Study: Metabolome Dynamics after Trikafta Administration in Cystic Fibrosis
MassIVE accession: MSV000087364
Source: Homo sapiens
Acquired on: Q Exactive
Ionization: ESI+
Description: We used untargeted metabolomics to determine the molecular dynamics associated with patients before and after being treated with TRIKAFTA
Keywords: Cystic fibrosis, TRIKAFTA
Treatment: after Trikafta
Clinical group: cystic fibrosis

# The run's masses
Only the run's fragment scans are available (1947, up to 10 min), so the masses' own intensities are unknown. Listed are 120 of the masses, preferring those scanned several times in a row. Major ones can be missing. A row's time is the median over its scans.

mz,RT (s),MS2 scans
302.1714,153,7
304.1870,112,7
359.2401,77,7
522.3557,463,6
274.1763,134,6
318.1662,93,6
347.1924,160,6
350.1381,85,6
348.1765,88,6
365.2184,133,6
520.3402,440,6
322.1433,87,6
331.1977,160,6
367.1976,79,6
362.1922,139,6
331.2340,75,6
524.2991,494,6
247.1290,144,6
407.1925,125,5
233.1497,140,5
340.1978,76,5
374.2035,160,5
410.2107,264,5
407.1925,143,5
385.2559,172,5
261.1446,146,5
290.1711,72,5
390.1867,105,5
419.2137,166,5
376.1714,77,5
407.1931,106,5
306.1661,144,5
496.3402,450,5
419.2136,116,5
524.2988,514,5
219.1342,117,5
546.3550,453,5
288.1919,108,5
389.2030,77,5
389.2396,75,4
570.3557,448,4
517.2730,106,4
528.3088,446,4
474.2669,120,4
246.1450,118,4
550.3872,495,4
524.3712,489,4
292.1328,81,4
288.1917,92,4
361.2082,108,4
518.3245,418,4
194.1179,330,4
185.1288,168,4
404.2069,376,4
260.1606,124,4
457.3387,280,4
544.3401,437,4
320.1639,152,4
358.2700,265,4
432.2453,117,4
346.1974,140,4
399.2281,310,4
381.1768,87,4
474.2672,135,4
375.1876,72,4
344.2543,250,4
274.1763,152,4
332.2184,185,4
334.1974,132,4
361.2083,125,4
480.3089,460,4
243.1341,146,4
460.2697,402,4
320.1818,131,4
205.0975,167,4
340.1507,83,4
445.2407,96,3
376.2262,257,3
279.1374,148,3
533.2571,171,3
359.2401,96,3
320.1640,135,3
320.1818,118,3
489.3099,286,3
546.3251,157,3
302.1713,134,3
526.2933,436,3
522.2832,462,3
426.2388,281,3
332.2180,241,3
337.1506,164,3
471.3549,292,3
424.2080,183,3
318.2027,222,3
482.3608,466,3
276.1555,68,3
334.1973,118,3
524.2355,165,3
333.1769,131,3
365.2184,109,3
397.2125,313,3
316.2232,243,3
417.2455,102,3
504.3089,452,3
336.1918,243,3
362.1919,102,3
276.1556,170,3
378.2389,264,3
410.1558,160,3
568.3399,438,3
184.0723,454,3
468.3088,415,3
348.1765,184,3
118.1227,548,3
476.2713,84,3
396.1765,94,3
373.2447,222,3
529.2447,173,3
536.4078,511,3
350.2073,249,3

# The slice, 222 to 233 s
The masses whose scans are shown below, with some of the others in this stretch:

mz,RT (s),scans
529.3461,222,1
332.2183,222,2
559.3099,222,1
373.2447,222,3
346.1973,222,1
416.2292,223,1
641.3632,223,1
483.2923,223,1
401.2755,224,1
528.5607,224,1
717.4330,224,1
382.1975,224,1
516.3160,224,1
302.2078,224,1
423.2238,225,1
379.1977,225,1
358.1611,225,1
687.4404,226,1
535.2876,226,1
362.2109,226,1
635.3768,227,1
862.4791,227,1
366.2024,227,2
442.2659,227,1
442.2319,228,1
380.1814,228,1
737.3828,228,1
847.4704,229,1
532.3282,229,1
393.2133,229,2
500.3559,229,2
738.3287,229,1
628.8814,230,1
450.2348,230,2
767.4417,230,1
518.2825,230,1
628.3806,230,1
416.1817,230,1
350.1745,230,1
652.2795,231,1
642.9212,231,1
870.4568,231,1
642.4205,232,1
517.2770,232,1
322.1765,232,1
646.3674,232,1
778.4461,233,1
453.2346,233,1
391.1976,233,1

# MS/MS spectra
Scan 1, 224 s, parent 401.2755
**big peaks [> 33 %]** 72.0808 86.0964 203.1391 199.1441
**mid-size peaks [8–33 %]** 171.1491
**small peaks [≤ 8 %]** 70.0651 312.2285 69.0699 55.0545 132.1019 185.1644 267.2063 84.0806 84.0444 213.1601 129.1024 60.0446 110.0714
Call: Ion C19H37N4O5+, likely [M+H]+ of C19H36N4O5; structure open.
Chance of each structure for C19H36N4O5 [M+H]+: CCC(C)C(NC(=O)C(NC(=O)C(N)C(C)C)C(C)C)C(=O)NC(C)C(=O)O: 0.13 | CCC(C)C(NC(=O)C(C)NC(=O)C(NC(=O)C(N)C(C)C)C(C)C)C(=O)O (in silico): 0.06 | CC(C)CC(NC(=O)C(C)NC(=O)C(NC(=O)C(N)C(C)C)C(C)C)C(=O)O (in silico): 0.05 | not listed: 0.76

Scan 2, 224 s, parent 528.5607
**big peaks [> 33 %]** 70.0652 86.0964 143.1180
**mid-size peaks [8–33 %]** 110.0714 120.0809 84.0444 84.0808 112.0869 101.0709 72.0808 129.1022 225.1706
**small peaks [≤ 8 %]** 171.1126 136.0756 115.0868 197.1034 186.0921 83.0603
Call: By mass alone: 143.1180 C7H15N2O+, 120.0809 C8H10N+, 110.0714 C5H8N3+, 86.0964 C5H12N+, 70.0652 C4H8N+.

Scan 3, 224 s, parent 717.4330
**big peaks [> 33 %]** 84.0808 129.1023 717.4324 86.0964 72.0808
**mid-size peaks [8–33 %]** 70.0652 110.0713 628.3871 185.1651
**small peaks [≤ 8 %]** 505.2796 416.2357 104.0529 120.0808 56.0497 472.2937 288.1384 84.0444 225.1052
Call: By mass alone: 129.1023 C6H13N2O+, 86.0964 C5H12N+, 84.0808 C5H10N+, 72.0808 C4H10N+, 70.0652 C4H8N+.

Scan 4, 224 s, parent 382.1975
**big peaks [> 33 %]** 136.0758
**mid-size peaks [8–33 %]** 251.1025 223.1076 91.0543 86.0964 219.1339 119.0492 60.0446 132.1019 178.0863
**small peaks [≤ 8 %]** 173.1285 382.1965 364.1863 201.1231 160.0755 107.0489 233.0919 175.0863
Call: Ion C18H28N3O6+, likely [M+H]+ of C18H27N3O6; structure open. Likely class: Polypeptides.

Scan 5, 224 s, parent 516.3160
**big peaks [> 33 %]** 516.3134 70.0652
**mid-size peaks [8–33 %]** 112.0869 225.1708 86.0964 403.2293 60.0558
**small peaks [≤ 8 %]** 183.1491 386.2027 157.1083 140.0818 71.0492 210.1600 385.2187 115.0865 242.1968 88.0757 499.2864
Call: Ion C22H42N7O7+, likely [M+H]+ of C22H41N7O7; structure open.

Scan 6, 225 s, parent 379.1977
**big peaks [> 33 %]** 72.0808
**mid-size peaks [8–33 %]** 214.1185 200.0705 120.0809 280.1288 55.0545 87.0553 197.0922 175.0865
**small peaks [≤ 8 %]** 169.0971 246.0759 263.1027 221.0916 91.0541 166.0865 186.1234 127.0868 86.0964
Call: Likely Val-Asn-Phe, CC(C)C(N)C(=O)NC(CC(N)=O)C(=O)NC(Cc1ccccc1)C(=O)O or a close isomer (C18H26N4O5, [M+H]+).

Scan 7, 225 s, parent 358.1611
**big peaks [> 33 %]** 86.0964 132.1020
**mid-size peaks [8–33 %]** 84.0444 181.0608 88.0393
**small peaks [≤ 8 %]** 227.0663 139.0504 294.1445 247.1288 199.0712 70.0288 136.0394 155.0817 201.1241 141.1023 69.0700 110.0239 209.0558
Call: Ion C15H24N3O7+, likely [M+H]+ of C15H23N3O7; structure open.
Chance of each structure for C15H23N3O7 [M+H]+: CCC(C)C(NC(=O)C(CC(=O)O)NC(=O)C1CCC(=O)N1)C(=O)O (in silico): 0.14 | not listed: 0.86

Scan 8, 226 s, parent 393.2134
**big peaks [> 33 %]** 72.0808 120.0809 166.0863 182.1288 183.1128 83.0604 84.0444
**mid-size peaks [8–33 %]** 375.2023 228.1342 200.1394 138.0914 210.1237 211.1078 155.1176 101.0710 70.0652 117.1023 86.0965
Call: Mass differences fit H2O to 375.2023. Tentatively Gln-Val-Phe, CC(C)C(NC(=O)C(N)CCC(N)=O)C(=O)NC(Cc1ccccc1)C(=O)O or a related isomer (C19H28N4O5, [M+H]+). Likely class: Polypeptides.

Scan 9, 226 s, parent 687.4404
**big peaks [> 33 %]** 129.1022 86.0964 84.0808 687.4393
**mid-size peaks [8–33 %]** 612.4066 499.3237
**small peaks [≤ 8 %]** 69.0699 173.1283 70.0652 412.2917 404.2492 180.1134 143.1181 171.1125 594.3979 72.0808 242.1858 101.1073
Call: Mass differences fit C2H5NO2 to 612.4066. Best ion formula, uncertain: C31H59N8O9+.

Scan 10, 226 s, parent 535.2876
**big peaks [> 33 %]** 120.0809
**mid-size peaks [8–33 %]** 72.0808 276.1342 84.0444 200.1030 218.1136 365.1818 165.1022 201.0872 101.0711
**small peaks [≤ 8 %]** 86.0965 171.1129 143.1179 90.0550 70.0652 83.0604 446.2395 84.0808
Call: Ion C25H39N6O7+, likely [M+H]+ of C25H38N6O7; structure open.

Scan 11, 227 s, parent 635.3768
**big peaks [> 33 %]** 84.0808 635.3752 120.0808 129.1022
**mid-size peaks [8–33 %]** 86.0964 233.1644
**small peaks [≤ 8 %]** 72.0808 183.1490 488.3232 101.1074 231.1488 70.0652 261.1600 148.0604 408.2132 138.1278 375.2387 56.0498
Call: Ion C31H51N6O8+, likely [M+H]+ of C31H50N6O8; structure open.
Chance of each structure for C31H50N6O8 [M+H]+: CCC(C)C(NC(=O)C(Cc1ccccc1)NC(=O)C(NC(=O)C(N)CCCCN)C(C)C)C(=O)NC(CCC(=O)O)C(=O)O (in silico): 0.09 | CC(C)CC(NC(=O)C(Cc1ccccc1)NC(=O)C(NC(=O)C(N)CCCCN)C(C)C)C(=O)NC(CCC(=O)O)C(=O)O (in silico): 0.08 | not listed: 0.83

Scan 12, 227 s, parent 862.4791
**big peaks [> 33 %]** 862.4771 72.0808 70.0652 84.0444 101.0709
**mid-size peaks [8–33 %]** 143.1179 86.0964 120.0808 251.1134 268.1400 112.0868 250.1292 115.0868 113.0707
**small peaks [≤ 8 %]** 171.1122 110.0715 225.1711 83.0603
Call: By mass alone: 143.1179 C7H15N2O+, 101.0709 C4H9N2O+, 84.0444 C4H6NO+, 72.0808 C4H10N+, 70.0652 C4H8N+.

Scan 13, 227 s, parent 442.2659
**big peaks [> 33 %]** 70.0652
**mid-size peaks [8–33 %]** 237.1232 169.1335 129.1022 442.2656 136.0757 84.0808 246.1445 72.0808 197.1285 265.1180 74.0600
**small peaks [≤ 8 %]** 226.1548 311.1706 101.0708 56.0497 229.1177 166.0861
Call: Ion C20H36N5O6+, likely [M+H]+ of C20H35N5O6; structure open.
Chance of each structure for C20H35N5O6 [M+H]+: CC(C)C(NC(=O)C(CCC(N)=O)NC(=O)C(NC(=O)C1CCCN1)C(C)C)C(=O)O (in silico): 0.04 | CCCC(NC(=O)C(CCC(N)=O)NC(=O)C(NC(=O)C1CCCN1)C(C)C)C(=O)O (in silico): 0.03 | CCCC(NC(=O)C1CCCN1)C(=O)NC(CCC(N)=O)C(=O)NC(C(=O)O)C(C)C (in silico): 0.03 | not listed: 0.90

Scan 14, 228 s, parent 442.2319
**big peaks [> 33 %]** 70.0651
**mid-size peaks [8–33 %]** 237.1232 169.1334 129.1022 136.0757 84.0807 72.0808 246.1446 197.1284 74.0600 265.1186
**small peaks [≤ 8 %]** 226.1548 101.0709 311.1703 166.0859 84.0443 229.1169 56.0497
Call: By mass alone: 169.1334 C9H17N2O+, 136.0757 C8H10NO+, 129.1022 C6H13N2O+, 84.0807 C5H10N+, 70.0651 C4H8N+. Formula candidates: C22H33N3NaO5+ 0.10.

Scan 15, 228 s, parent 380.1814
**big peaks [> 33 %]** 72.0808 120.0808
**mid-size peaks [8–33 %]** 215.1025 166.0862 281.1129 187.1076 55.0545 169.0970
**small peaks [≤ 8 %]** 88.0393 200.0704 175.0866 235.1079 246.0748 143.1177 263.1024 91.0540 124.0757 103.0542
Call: Tentatively Val-Asp-Phe, CC(C)C(N)C(=O)NC(CC(=O)O)C(=O)NC(Cc1ccccc1)C(=O)O or a related isomer (C18H25N3O6, [M+H]+). Likely class: Polypeptides.

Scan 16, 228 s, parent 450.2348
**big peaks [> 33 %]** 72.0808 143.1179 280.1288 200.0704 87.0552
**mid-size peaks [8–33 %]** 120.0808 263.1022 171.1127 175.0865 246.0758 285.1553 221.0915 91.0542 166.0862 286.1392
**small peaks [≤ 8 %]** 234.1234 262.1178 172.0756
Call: Ion C21H32N5O6+, likely [M+H]+ of C21H31N5O6; structure open. Likely class: Polypeptides.
Chance of each structure for C21H31N5O6 [M+H]+: CC(N)C(=O)NC(C(=O)NC(CC(N)=O)C(=O)NC(Cc1ccccc1)C(=O)O)C(C)C (in silico): 0.19 | not listed: 0.81

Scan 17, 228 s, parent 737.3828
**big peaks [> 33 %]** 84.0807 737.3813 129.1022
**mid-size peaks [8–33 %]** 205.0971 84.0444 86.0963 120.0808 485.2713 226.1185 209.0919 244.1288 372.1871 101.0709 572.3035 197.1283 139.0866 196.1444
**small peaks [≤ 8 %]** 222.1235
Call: Ion C33H53N8O11+, likely [M+H]+ of C33H52N8O11; structure open. Likely class: Polypeptides. A better scan would help confirm this.

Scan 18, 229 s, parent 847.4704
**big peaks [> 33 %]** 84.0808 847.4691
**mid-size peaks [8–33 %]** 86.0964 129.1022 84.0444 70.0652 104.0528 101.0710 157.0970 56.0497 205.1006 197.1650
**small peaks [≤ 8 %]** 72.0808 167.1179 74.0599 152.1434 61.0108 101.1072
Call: By mass alone: 129.1022 C6H13N2O+, 86.0964 C5H12N+, 84.0808 C5H10N+, 84.0444 C4H6NO+, 70.0652 C4H8N+.

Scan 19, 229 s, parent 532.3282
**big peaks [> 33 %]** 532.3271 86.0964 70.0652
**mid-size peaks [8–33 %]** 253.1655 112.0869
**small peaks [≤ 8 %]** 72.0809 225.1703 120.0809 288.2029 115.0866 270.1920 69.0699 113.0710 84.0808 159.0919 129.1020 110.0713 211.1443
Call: By mass alone: 120.0809 C8H10N+, 112.0869 C5H10N3+, 86.0964 C5H12N+, 72.0809 C4H10N+, 70.0652 C4H8N+. Formula candidates: C31H42N5O3+ 0.20.

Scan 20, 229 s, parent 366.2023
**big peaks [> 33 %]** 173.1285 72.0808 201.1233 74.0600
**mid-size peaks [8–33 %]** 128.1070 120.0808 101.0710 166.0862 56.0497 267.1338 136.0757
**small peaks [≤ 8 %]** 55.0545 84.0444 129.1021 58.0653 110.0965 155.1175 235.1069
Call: Ion C18H28N3O5+, likely [M+H]+ of C18H27N3O5; structure open. Likely class: Polypeptides.
Chance of each structure for C18H27N3O5 [M+H]+: Val-Thr-Phe, CC(C)C(N)C(=O)NC(C(=O)NC(Cc1ccccc1)C(=O)O)C(C)O: 0.26 | Thr-Val-Phe, CC(C)C(NC(=O)C(N)C(C)O)C(=O)NC(Cc1ccccc1)C(=O)O: 0.08 | not listed: 0.66

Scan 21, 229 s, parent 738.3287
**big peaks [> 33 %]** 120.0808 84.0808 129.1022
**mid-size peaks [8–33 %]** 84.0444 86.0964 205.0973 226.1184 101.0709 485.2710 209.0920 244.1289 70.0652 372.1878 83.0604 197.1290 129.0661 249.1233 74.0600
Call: By mass alone: 129.1022 C6H13N2O+, 120.0808 C8H10N+, 86.0964 C5H12N+, 84.0808 C5H10N+, 84.0444 C4H6NO+. Formula candidates: C31H52N3O17+ 0.08.

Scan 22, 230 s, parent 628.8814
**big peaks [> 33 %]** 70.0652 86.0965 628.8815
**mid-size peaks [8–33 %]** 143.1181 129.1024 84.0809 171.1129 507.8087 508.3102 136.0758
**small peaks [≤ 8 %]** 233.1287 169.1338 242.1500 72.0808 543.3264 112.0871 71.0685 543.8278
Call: By mass alone: 143.1181 C7H15N2O+, 129.1024 C6H13N2O+, 86.0965 C5H12N+, 84.0809 C5H10N+, 70.0652 C4H8N+.

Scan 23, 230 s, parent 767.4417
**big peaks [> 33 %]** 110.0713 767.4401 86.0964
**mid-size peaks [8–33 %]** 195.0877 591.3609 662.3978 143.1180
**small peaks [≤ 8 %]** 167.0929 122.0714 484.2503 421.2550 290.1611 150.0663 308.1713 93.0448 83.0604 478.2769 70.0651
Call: By mass alone: 167.0929 C7H11N4O+, 143.1180 C7H15N2O+, 122.0714 C6H8N3+, 110.0713 C5H8N3+, 86.0964 C5H12N+.

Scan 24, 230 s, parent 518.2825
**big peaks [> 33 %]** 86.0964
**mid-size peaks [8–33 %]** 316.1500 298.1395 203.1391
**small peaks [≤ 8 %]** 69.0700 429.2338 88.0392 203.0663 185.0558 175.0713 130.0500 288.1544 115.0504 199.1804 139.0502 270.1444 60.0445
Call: Ion C22H40N5O9+, likely [M+H]+ of C22H39N5O9; structure open. Likely class: Carboxylic acids and derivatives.

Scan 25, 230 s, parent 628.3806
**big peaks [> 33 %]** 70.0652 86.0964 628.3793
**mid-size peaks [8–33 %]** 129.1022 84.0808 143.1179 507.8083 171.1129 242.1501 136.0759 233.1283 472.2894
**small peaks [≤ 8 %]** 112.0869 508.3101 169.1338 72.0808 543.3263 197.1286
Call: By mass alone: 143.1179 C7H15N2O+, 129.1022 C6H13N2O+, 86.0964 C5H12N+, 84.0808 C5H10N+, 70.0652 C4H8N+. Formula candidates: C31H54N3O10+ 0.74. If right, neutral C31H53N3O10, [M+H]+.

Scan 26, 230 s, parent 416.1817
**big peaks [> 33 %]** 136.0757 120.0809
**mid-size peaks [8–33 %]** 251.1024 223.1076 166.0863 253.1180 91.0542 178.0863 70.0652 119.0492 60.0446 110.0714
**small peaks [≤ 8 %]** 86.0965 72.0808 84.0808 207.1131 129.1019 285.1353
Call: Tentatively Tyr-Ser-Phe, NC(Cc1ccc(O)cc1)C(=O)NC(CO)C(=O)NC(Cc1ccccc1)C(=O)O or a related isomer (C21H25N3O6, [M+H]+).

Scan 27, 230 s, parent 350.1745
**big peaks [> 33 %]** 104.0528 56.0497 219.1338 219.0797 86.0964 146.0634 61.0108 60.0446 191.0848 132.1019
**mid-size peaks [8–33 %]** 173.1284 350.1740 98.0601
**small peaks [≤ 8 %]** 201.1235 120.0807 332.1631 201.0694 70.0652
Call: Ion C14H28N3O5S+, likely [M+H]+ of C14H27N3O5S; structure open.
Chance of each structure for C14H27N3O5S [M+H]+: Met-Ser-Leu, CSCCC(N)C(=O)NC(CO)C(=O)NC(CC(C)C)C(=O)O: 0.10 | not listed: 0.90

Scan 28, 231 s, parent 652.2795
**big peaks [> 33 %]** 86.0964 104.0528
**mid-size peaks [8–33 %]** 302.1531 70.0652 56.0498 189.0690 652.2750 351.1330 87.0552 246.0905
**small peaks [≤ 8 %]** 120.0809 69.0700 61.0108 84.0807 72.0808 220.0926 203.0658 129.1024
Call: Best ion formula, uncertain: C25H46N7O9S2+.
Chance of each structure for C25H45N7O9S2 [M+H]+: CCC(C)C(NC(=O)CNC(=O)C(N)CCSC)C(=O)NC(CCSC)C(=O)NC(CO)C(=O)NC(CC(N)=O)C(=O)O (in silico): 0.11 | not listed: 0.89

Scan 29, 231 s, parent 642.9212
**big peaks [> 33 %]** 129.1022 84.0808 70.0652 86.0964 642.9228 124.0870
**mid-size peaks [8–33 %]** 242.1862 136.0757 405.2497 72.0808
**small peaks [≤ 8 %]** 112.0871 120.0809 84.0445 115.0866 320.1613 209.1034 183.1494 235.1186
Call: By mass alone: 129.1022 C6H13N2O+, 124.0870 C6H10N3+, 86.0964 C5H12N+, 84.0808 C5H10N+, 70.0652 C4H8N+.

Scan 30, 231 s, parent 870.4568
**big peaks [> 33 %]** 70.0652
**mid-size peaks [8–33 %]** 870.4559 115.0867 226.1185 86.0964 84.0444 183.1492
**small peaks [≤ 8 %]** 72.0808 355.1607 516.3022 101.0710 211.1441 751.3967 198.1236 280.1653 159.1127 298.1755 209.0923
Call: Ion C38H64N9O14+, likely [2M+NH4]+ of C19H30N4O7; structure open. Another ion of the same compound would help confirm this.

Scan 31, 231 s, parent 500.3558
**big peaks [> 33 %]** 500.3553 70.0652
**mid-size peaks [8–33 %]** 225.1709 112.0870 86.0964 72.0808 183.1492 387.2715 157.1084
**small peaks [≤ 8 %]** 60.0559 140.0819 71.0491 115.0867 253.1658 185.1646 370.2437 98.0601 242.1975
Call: Ion C23H46N7O5+, likely [M+H]+ of C23H45N7O5; structure open.

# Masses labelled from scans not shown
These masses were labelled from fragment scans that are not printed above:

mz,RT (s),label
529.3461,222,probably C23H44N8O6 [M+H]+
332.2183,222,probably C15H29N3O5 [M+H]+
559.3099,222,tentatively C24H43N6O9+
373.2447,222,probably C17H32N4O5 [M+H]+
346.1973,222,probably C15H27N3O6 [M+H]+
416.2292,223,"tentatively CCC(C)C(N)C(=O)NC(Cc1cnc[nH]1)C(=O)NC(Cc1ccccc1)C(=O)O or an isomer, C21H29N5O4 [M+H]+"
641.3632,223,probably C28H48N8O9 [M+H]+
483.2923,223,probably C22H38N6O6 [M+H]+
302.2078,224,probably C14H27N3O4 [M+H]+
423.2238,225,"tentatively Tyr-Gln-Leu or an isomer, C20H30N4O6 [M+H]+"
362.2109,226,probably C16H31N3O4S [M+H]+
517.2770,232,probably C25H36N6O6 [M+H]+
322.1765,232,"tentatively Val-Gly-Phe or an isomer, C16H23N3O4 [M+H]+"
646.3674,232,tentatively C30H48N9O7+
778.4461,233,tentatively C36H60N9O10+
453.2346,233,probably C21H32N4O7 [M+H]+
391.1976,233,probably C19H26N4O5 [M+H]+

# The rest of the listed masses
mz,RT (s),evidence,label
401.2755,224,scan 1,probably C19H36N4O5 [M+H]+
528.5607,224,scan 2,no label
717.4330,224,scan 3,no label
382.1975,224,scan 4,probably C18H27N3O6 [M+H]+
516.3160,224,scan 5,probably C22H41N7O7 [M+H]+
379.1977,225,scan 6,"likely Val-Asn-Phe or an isomer, C18H26N4O5 [M+H]+"
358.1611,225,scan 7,probably C15H23N3O7 [M+H]+
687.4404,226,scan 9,tentatively C31H59N8O9+
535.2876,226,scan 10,probably C25H38N6O7 [M+H]+
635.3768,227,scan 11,probably C31H50N6O8 [M+H]+
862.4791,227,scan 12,no label
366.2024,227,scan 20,probably C18H27N3O5 [M+H]+
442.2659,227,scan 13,probably C20H35N5O6 [M+H]+
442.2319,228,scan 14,no label
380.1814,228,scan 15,"tentatively Val-Asp-Phe or an isomer, C18H25N3O6 [M+H]+"
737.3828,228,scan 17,probably C33H52N8O11 [M+H]+
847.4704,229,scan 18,no label
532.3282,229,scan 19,no label
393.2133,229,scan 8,"tentatively Gln-Val-Phe or an isomer, C19H28N4O5 [M+H]+"
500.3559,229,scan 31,probably C23H45N7O5 [M+H]+
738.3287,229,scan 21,no label
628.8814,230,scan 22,no label
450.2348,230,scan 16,probably C21H31N5O6 [M+H]+
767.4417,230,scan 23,no label
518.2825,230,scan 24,probably C22H39N5O9 [M+H]+
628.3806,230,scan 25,no label
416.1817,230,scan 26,"tentatively Tyr-Ser-Phe or an isomer, C21H25N3O6 [M+H]+"
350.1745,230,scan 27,probably C14H27N3O5S [M+H]+
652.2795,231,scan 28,tentatively C25H46N7O9S2+
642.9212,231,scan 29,no label
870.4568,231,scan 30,probably C19H30N4O7 [2M+NH4]+
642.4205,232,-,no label